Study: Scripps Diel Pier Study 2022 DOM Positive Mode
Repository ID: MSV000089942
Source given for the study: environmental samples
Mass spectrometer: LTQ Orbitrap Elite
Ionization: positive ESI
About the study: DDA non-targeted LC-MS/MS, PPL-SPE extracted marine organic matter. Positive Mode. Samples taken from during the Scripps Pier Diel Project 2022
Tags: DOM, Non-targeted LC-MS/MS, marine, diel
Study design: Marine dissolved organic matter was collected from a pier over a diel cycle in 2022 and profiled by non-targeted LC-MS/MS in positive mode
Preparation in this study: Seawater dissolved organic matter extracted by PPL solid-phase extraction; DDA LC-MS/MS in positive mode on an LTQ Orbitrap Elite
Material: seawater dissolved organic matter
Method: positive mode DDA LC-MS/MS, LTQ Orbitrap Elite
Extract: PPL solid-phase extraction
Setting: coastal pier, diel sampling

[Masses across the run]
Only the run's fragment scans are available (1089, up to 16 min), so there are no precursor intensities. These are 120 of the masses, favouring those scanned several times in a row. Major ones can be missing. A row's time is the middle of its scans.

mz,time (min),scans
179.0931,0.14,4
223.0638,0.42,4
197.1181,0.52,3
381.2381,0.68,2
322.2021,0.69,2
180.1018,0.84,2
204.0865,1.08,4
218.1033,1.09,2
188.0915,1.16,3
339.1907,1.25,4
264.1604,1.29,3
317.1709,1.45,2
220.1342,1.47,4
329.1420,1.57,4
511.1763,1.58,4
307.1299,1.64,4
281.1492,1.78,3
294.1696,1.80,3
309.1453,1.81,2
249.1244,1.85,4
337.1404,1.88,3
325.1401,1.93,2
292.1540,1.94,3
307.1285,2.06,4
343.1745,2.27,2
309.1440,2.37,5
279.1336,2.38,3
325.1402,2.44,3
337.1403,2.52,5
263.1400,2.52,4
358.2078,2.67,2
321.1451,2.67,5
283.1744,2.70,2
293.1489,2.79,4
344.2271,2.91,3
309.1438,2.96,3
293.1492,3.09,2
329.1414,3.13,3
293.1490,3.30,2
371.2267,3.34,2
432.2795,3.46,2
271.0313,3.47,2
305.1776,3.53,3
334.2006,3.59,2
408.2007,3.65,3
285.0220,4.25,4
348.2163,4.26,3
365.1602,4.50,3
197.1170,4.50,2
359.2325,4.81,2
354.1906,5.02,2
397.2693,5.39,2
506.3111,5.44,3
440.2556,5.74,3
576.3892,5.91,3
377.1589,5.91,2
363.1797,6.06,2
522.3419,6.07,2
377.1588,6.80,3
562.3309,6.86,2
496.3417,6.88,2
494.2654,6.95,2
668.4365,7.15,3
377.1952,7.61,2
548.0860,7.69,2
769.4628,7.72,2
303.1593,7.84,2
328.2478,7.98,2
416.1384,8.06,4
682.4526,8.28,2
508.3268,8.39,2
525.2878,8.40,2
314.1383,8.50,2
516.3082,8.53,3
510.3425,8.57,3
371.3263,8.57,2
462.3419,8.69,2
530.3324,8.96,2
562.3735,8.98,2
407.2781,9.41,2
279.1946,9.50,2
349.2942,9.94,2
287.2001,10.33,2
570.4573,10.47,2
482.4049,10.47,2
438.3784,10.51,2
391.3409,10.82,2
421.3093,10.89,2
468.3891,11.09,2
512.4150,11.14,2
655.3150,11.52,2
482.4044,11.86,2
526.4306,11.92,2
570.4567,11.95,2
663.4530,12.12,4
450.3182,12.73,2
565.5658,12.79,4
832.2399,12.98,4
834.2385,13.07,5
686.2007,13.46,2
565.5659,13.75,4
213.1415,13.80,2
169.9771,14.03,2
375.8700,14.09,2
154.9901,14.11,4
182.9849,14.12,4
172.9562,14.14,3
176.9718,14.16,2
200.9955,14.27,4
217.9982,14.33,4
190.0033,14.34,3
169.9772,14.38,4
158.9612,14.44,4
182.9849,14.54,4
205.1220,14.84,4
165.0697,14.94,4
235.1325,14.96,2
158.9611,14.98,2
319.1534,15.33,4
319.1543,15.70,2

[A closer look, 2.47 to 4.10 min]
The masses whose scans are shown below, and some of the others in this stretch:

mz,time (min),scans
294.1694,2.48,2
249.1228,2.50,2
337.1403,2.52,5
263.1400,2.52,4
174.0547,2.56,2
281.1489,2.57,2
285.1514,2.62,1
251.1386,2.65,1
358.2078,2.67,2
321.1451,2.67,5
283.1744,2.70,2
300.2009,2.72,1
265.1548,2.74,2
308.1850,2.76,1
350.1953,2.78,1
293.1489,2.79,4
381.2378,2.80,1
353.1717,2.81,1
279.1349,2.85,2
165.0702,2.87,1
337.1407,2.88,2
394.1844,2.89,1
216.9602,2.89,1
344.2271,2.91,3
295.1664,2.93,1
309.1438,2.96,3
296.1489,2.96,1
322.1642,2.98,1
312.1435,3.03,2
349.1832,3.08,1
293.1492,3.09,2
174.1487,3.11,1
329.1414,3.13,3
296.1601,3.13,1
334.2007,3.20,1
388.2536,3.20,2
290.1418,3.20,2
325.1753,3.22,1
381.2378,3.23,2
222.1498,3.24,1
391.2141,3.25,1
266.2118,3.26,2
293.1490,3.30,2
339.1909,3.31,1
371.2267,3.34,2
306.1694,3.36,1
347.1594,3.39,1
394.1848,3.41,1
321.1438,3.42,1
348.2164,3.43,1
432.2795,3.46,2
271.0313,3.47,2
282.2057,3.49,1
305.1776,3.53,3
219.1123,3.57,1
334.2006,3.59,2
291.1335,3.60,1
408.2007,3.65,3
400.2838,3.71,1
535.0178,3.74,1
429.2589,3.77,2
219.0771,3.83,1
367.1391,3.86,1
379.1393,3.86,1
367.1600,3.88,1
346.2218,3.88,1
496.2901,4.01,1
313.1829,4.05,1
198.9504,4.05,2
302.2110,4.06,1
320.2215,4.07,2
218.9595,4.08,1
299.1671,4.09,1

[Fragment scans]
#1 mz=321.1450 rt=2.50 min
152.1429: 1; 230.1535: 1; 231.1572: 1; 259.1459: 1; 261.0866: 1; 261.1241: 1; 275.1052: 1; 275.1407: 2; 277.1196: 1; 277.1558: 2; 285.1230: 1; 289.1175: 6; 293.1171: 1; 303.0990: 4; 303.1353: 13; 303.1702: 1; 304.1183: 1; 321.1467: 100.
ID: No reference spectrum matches. No formula scored well. Neutral losses: CH4O to 289.1175, C2H4O2 to 261.1241. Fragments with one fitting formula: 152.1429 C10H18N+.

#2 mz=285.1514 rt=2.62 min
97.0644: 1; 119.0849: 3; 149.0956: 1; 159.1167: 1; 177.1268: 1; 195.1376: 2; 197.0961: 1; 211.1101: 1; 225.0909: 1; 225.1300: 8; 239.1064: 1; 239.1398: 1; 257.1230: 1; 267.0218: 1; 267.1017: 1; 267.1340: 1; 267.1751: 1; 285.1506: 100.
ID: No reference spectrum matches. Candidate ion formulas, none certain: C15H25O3S+, score 0.49. Neutral losses: C2H4O2 to 225.1300. Fragments with one fitting formula: 149.0956 C10H13O+, 119.0849 C9H11+, 97.0644 C6H9O+.

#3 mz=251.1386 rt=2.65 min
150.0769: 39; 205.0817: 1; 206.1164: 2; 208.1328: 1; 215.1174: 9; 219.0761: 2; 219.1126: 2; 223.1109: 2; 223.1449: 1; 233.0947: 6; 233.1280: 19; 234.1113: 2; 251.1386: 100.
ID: Tentative composition C13H19N2O3+.

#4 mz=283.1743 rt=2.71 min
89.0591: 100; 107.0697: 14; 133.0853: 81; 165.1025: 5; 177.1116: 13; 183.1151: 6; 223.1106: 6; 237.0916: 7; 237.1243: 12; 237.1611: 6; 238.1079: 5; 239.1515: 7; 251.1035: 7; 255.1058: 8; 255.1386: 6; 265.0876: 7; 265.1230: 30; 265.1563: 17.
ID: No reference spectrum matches. No formula scored well. Fragments with one fitting formula: 133.0853 C6H13O3+, 107.0697 C4H11O3+, 89.0591 C4H9O2+. Possible markers: 133.0853 (polyethylene glycol unit), 89.0591 (polyethylene glycol unit).

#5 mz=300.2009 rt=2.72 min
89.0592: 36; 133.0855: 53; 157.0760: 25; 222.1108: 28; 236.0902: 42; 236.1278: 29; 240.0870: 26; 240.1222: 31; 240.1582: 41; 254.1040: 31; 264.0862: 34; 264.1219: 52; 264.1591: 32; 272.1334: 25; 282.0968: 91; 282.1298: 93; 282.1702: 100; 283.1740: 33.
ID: Tentative composition C12H30NO7+.

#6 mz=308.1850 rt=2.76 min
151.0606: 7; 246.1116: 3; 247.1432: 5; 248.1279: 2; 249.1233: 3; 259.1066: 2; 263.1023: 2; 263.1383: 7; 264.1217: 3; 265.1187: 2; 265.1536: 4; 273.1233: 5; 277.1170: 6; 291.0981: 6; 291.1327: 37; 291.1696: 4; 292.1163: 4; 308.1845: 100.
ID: Likely metal adduct ion. (p = 0.80)

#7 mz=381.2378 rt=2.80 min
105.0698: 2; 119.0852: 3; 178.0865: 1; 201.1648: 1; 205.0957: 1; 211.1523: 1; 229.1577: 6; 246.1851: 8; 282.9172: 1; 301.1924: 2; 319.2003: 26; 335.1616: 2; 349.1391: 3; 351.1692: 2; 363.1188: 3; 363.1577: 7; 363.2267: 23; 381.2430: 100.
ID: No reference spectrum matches. No formula scored well. Neutral losses: H2O to 363.2267. Fragments with one fitting formula: 119.0852 C9H11+, 105.0698 C8H9+.

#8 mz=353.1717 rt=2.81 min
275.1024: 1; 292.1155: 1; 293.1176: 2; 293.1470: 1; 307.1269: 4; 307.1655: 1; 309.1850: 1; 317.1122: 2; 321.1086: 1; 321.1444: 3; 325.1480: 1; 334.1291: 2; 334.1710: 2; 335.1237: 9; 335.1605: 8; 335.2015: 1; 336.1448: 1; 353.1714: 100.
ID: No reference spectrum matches. No formula scored well. Neutral losses: NH3 to 336.1448, H2O to 335.1605, CH4O to 321.1444, CH2O2 to 307.1655.

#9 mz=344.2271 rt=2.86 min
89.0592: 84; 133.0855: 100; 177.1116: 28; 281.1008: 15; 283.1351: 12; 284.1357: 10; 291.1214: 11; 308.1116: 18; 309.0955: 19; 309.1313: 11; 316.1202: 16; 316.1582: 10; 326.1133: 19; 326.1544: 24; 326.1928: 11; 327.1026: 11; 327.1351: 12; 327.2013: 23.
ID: Tentatively heptaethylene glycol, OCCOCCOCCOCCOCCOCCOCCO (C14H30O8, [M+NH4]+). (p = 0.61).
Possible structures for C14H30O8 [M+NH4]+ (probability): heptaethylene glycol, OCCOCCOCCOCCOCCOCCOCCO (0.61); other (0.39)
Peak formulas, by exact mass: 89.0592: C4H9O2+; 133.0855: C6H13O3+; 177.1116: C8H17O4+

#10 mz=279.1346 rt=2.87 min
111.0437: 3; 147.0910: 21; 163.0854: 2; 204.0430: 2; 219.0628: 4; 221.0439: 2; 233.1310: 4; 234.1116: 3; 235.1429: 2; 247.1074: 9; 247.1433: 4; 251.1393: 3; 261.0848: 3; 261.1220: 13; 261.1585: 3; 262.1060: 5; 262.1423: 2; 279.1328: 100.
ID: C14H19N2O4+; most likely C14H18N2O4 as [M+H]+. No structure assigned. (p = 0.76).
Peak formulas, by exact mass: 111.0437: C6H7O2+; 147.0910: C9H11N2+; 163.0854: C9H11N2O+; 234.1116: C13H16NO3+; 235.1429: C13H19N2O2+; 247.1074: C13H15N2O3+; 261.1220: C14H17N2O3+; 262.1060: C14H16NO4+; 279.1328: C14H19N2O4+ precursor

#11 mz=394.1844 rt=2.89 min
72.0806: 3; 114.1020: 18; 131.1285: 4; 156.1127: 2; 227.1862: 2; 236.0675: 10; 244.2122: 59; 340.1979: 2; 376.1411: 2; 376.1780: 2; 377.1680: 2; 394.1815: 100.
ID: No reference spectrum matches. Candidate ion formulas, none certain: C14H29N5O6P+, score 0.13. Fragments with one fitting formula: 131.1285 C5H15N4+, 114.1020 C5H12N3+.

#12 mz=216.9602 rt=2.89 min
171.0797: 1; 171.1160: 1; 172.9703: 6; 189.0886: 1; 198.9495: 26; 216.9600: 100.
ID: C6H6BrN2O2+; most likely C6H5BrN2O2 as [M+H]+. No structure assigned. (p = 0.89).
Possible structures for C6H5BrN2O2 [M+H]+ (probability): O=C(O)C=Cc1[nH]cnc1Br (in silico) (0.16); 3-(4-bromo-1H-pyrazol-5-yl)prop-2-enoic acid, O=C(O)C=Cc1[nH]ncc1Br (0.10); other (0.74)
Peak formulas, by exact mass: 172.9703: C5H6BrN2+; 198.9495: C6H4BrN2O+; 216.9600: C6H6BrN2O2+ precursor

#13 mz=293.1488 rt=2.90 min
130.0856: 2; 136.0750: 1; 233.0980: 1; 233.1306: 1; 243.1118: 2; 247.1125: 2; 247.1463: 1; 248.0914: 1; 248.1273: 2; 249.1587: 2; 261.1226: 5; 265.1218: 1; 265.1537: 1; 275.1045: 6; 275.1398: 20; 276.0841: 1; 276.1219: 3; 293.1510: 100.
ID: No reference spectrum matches. No formula scored well. Neutral losses: NH3 to 276.1219, CH4O to 261.1226. Fragments with one fitting formula: 136.0750 C8H10NO+, 130.0856 C6H12NO2+.

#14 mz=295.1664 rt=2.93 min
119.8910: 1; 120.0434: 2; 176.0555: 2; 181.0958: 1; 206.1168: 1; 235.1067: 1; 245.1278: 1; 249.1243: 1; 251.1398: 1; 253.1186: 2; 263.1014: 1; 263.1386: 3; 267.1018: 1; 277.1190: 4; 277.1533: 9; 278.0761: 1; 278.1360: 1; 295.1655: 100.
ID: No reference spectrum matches. No formula scored well. Neutral losses: CH4O to 263.1386, C3H6 to 253.1186, C2H6O to 249.1243.

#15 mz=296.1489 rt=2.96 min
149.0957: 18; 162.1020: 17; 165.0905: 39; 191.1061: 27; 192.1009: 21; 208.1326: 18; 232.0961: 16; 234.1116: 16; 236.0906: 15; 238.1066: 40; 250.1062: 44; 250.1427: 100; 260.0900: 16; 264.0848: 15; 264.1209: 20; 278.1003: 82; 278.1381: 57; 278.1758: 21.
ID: C15H22NO5+; most likely C15H21NO5 as [M+H]+. No structure assigned. (p = 0.87).
Peak formulas, by exact mass: 149.0957: C10H13O+; 165.0905: C10H13O2+; 191.1061: C12H15O2+; 192.1009: C11H14NO2+; 208.1326: C12H18NO2+; 232.0961: C13H14NO3+; 234.1116: C13H16NO3+; 236.0906: C12H14NO4+; 238.1066: C12H16NO4+; 250.1062: C13H16NO4+; 250.1427: C14H20NO3+; 264.1209: C14H18NO4+; 278.1381: C15H20NO4+

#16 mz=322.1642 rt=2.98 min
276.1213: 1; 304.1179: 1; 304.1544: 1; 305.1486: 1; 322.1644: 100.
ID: C17H24NO5+; most likely C17H23NO5 as [M+H]+. No structure assigned.

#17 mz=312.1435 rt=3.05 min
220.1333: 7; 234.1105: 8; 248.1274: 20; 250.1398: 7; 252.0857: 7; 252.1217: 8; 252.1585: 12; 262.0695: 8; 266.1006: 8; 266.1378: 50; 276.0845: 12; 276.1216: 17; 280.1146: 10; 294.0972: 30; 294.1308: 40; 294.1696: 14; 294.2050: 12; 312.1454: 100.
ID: Tentatively Domoic acid, CC(=CC=CC(C)C(=O)O)C1CNC(C(=O)O)C1CC(=O)O (C15H21NO6, [M+H]+). (p = 0.53).
Possible structures for C15H21NO6 [M+H]+ (probability): Domoic acid, CC(=CC=CC(C)C(=O)O)C1CNC(C(=O)O)C1CC(=O)O (0.53); other (0.47)
Peak formulas, by exact mass: 234.1105: C13H16NO3+; 248.1274: C14H18NO3+; 252.0857: C12H14NO5+; 252.1217: C13H18NO4+; 266.1006: C13H16NO5+; 266.1378: C14H20NO4+; 276.1216: C15H18NO4+; 312.1454: C15H22NO6+ precursor

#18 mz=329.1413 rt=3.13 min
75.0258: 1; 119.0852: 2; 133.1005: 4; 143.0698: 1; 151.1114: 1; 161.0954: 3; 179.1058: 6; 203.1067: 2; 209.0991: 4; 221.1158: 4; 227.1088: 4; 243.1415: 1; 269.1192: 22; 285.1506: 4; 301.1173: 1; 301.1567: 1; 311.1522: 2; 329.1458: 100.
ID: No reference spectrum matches. Candidate ion formulas, none certain: C16H25O5S+, score 0.72. The first would be C16H24O5S as [M+H]+. Assuming C16H25O5S+: fragment formulas: 285.1506 C15H25O3S+, 269.1192 C14H21O3S+, 227.1088 C12H19O2S+, 221.1158 C13H17O3+, 209.0991 C12H17OS+, 203.1067 C13H15O2+, 179.1058 C11H15O2+, 161.0954 C11H13O+, 151.1114 C10H15O+, 143.0698 C7H11O3+, 133.1005 C10H13+, 119.0852 C9H11+, 75.0258 C3H7S+. Neutral losses: CO2 to 285.1506, C2H4O2 to 269.1192.

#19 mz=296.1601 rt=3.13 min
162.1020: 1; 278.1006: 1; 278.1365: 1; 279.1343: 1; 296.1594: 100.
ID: Tentative composition C14H22N3O4+. This scan alone may not settle the call.

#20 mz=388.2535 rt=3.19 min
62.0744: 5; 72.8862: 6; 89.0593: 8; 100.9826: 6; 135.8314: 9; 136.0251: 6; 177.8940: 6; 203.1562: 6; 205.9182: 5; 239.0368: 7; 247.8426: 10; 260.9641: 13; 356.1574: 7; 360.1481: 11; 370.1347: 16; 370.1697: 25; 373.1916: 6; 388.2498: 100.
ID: Ion formula C16H38NO9+; adduct and structure open. This scan alone may not settle the call.

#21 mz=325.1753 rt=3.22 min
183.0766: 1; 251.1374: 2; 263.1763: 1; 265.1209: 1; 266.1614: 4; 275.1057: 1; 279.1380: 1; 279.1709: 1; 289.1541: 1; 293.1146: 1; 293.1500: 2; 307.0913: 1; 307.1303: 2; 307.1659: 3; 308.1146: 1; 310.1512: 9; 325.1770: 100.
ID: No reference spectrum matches. Candidate ion formulas, none certain: C16H25N2O5+, score 0.73. The first would be C16H24N2O5 as [M+H]+. Assuming C16H25N2O5+: assigned product ions: 289.1541 C16H21N2O3+, 251.1374 C13H19N2O3+.

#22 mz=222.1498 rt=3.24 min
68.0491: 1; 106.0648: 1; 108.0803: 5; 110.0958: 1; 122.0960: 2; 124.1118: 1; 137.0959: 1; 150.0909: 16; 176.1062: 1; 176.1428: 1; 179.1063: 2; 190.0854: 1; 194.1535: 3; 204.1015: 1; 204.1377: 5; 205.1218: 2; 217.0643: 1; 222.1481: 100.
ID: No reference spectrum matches. No formula scored well. Neutral losses: NH3 to 205.1218, H2O to 204.1377, CO to 194.1535. Fragments with one fitting formula: 150.0909 C9H12NO+, 122.0960 C8H12N+, 110.0958 C7H12N+, 108.0803 C7H10N+.

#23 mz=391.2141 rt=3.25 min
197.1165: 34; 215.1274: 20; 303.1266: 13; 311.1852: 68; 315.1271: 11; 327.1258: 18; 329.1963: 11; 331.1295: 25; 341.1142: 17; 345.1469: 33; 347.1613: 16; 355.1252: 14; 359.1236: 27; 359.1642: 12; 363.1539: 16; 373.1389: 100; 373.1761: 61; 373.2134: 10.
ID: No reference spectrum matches. No formula scored well.

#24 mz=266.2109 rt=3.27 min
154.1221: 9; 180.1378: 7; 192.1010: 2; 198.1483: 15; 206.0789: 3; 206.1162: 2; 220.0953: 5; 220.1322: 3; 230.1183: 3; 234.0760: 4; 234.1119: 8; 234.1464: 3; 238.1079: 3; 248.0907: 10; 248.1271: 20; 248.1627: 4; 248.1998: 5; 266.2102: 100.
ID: Ion formula C16H28NO2+; adduct and structure open. This scan alone may not settle the call.

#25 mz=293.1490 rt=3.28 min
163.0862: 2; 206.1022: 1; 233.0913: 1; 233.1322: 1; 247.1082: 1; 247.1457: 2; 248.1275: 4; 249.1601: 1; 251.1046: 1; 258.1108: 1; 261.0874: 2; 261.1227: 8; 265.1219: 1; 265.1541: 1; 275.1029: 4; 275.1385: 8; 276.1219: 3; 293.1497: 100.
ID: C15H21N2O4+; most likely C15H20N2O4 as [M+H]+. No structure assigned. (p = 0.74).
Possible structures for C15H20N2O4 [M+H]+ (probability): Bripiodionen, CC(C)C1OC(=C2C(=O)C(CC(N)=O)N=C2O)C=CC1C (0.12); Epiderstatin, CC1CC(C)C(O)=NC1=CC(=O)CC1CC(=O)N=C(O)C1 (0.09); other (0.79)
Peak formulas, by exact mass: 163.0862: C9H11N2O+; 233.0913: C12H13N2O3+; 248.1275: C14H18NO3+; 258.1108: C15H16NO3+; 261.1227: C14H17N2O3+; 265.1541: C14H21N2O3+; 275.1385: C15H19N2O3+; 276.1219: C15H18NO4+; 293.1497: C15H21N2O4+ precursor

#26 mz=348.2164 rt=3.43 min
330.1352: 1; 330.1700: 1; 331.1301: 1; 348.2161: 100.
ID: Tentative composition C20H30NO4+.

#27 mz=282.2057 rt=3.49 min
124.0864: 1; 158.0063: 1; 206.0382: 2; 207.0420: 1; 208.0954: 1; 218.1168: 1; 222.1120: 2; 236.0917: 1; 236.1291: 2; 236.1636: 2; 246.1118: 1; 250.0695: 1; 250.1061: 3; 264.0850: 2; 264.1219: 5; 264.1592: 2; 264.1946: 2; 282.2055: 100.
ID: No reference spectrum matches. No formula scored well. Neutral losses: H2O to 264.1946, C2H6O to 236.1636.

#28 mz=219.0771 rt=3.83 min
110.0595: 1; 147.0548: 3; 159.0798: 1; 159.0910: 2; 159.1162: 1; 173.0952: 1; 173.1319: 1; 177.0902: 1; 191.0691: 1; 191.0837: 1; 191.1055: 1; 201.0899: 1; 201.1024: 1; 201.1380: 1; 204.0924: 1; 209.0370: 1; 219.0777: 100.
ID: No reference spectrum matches. No formula scored well. Fragments with one fitting formula: 159.0910 C10H11N2+, 110.0595 C6H8NO+. Possible markers: 159.0910 (tryptophan immonium).

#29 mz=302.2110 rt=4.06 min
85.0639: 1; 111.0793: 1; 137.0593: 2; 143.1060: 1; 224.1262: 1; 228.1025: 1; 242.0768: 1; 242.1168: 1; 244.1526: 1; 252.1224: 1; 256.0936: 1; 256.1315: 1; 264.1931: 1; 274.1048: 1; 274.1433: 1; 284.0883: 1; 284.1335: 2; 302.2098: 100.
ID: Tentative composition C19H28NO2+.

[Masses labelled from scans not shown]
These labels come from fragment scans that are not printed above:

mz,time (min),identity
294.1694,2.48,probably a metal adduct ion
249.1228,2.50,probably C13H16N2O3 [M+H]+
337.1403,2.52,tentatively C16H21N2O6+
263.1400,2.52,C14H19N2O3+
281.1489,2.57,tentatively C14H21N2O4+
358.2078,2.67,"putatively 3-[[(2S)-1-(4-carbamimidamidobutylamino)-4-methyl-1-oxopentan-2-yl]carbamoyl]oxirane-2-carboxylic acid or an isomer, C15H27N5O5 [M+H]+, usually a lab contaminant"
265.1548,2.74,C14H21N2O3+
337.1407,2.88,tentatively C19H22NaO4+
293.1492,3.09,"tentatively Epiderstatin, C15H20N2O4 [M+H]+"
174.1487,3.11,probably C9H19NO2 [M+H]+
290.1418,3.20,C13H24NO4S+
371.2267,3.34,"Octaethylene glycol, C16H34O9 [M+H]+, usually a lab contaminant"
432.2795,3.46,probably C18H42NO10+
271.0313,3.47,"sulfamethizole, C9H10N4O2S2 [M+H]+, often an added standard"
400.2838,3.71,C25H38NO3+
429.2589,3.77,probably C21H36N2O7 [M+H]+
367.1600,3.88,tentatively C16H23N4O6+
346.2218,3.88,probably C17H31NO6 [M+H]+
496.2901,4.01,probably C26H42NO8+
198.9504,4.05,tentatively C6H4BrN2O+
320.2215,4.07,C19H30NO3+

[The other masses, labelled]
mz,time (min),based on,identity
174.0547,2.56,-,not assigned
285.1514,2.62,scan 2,not assigned
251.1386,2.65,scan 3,tentatively C13H19N2O3+
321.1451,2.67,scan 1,not assigned
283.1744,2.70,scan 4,not assigned
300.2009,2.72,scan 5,tentatively C12H30NO7+
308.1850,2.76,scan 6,probably a metal adduct ion
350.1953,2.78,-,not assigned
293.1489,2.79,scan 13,not assigned
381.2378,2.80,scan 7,not assigned
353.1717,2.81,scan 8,not assigned
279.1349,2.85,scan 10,probably C14H18N2O4 [M+H]+
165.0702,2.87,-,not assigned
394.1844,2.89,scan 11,not assigned
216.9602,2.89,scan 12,probably C6H5BrN2O2 [M+H]+
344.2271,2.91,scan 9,"tentatively heptaethylene glycol, C14H30O8 [M+NH4]+, usually a lab contaminant"
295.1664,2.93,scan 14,not assigned
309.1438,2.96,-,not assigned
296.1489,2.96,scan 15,probably C15H21NO5 [M+H]+
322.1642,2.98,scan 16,probably C17H23NO5 [M+H]+
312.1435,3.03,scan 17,"tentatively Domoic acid, C15H21NO6 [M+H]+"
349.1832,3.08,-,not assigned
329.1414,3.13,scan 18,not assigned
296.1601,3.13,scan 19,tentatively C14H22N3O4+
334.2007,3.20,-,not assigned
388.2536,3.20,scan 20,probably C16H38NO9+
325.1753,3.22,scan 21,not assigned
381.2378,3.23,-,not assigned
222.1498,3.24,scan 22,not assigned
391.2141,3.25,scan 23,not assigned
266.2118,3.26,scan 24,probably C16H28NO2+
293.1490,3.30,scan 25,probably C15H20N2O4 [M+H]+
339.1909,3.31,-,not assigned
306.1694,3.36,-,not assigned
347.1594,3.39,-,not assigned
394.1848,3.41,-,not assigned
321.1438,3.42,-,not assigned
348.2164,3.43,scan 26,tentatively C20H30NO4+
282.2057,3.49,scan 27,not assigned
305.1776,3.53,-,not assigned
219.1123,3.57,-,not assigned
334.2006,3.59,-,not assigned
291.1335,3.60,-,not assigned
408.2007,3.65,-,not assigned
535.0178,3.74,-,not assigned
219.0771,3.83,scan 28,not assigned
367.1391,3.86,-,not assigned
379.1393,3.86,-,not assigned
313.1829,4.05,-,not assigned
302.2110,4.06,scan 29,tentatively C19H28NO2+
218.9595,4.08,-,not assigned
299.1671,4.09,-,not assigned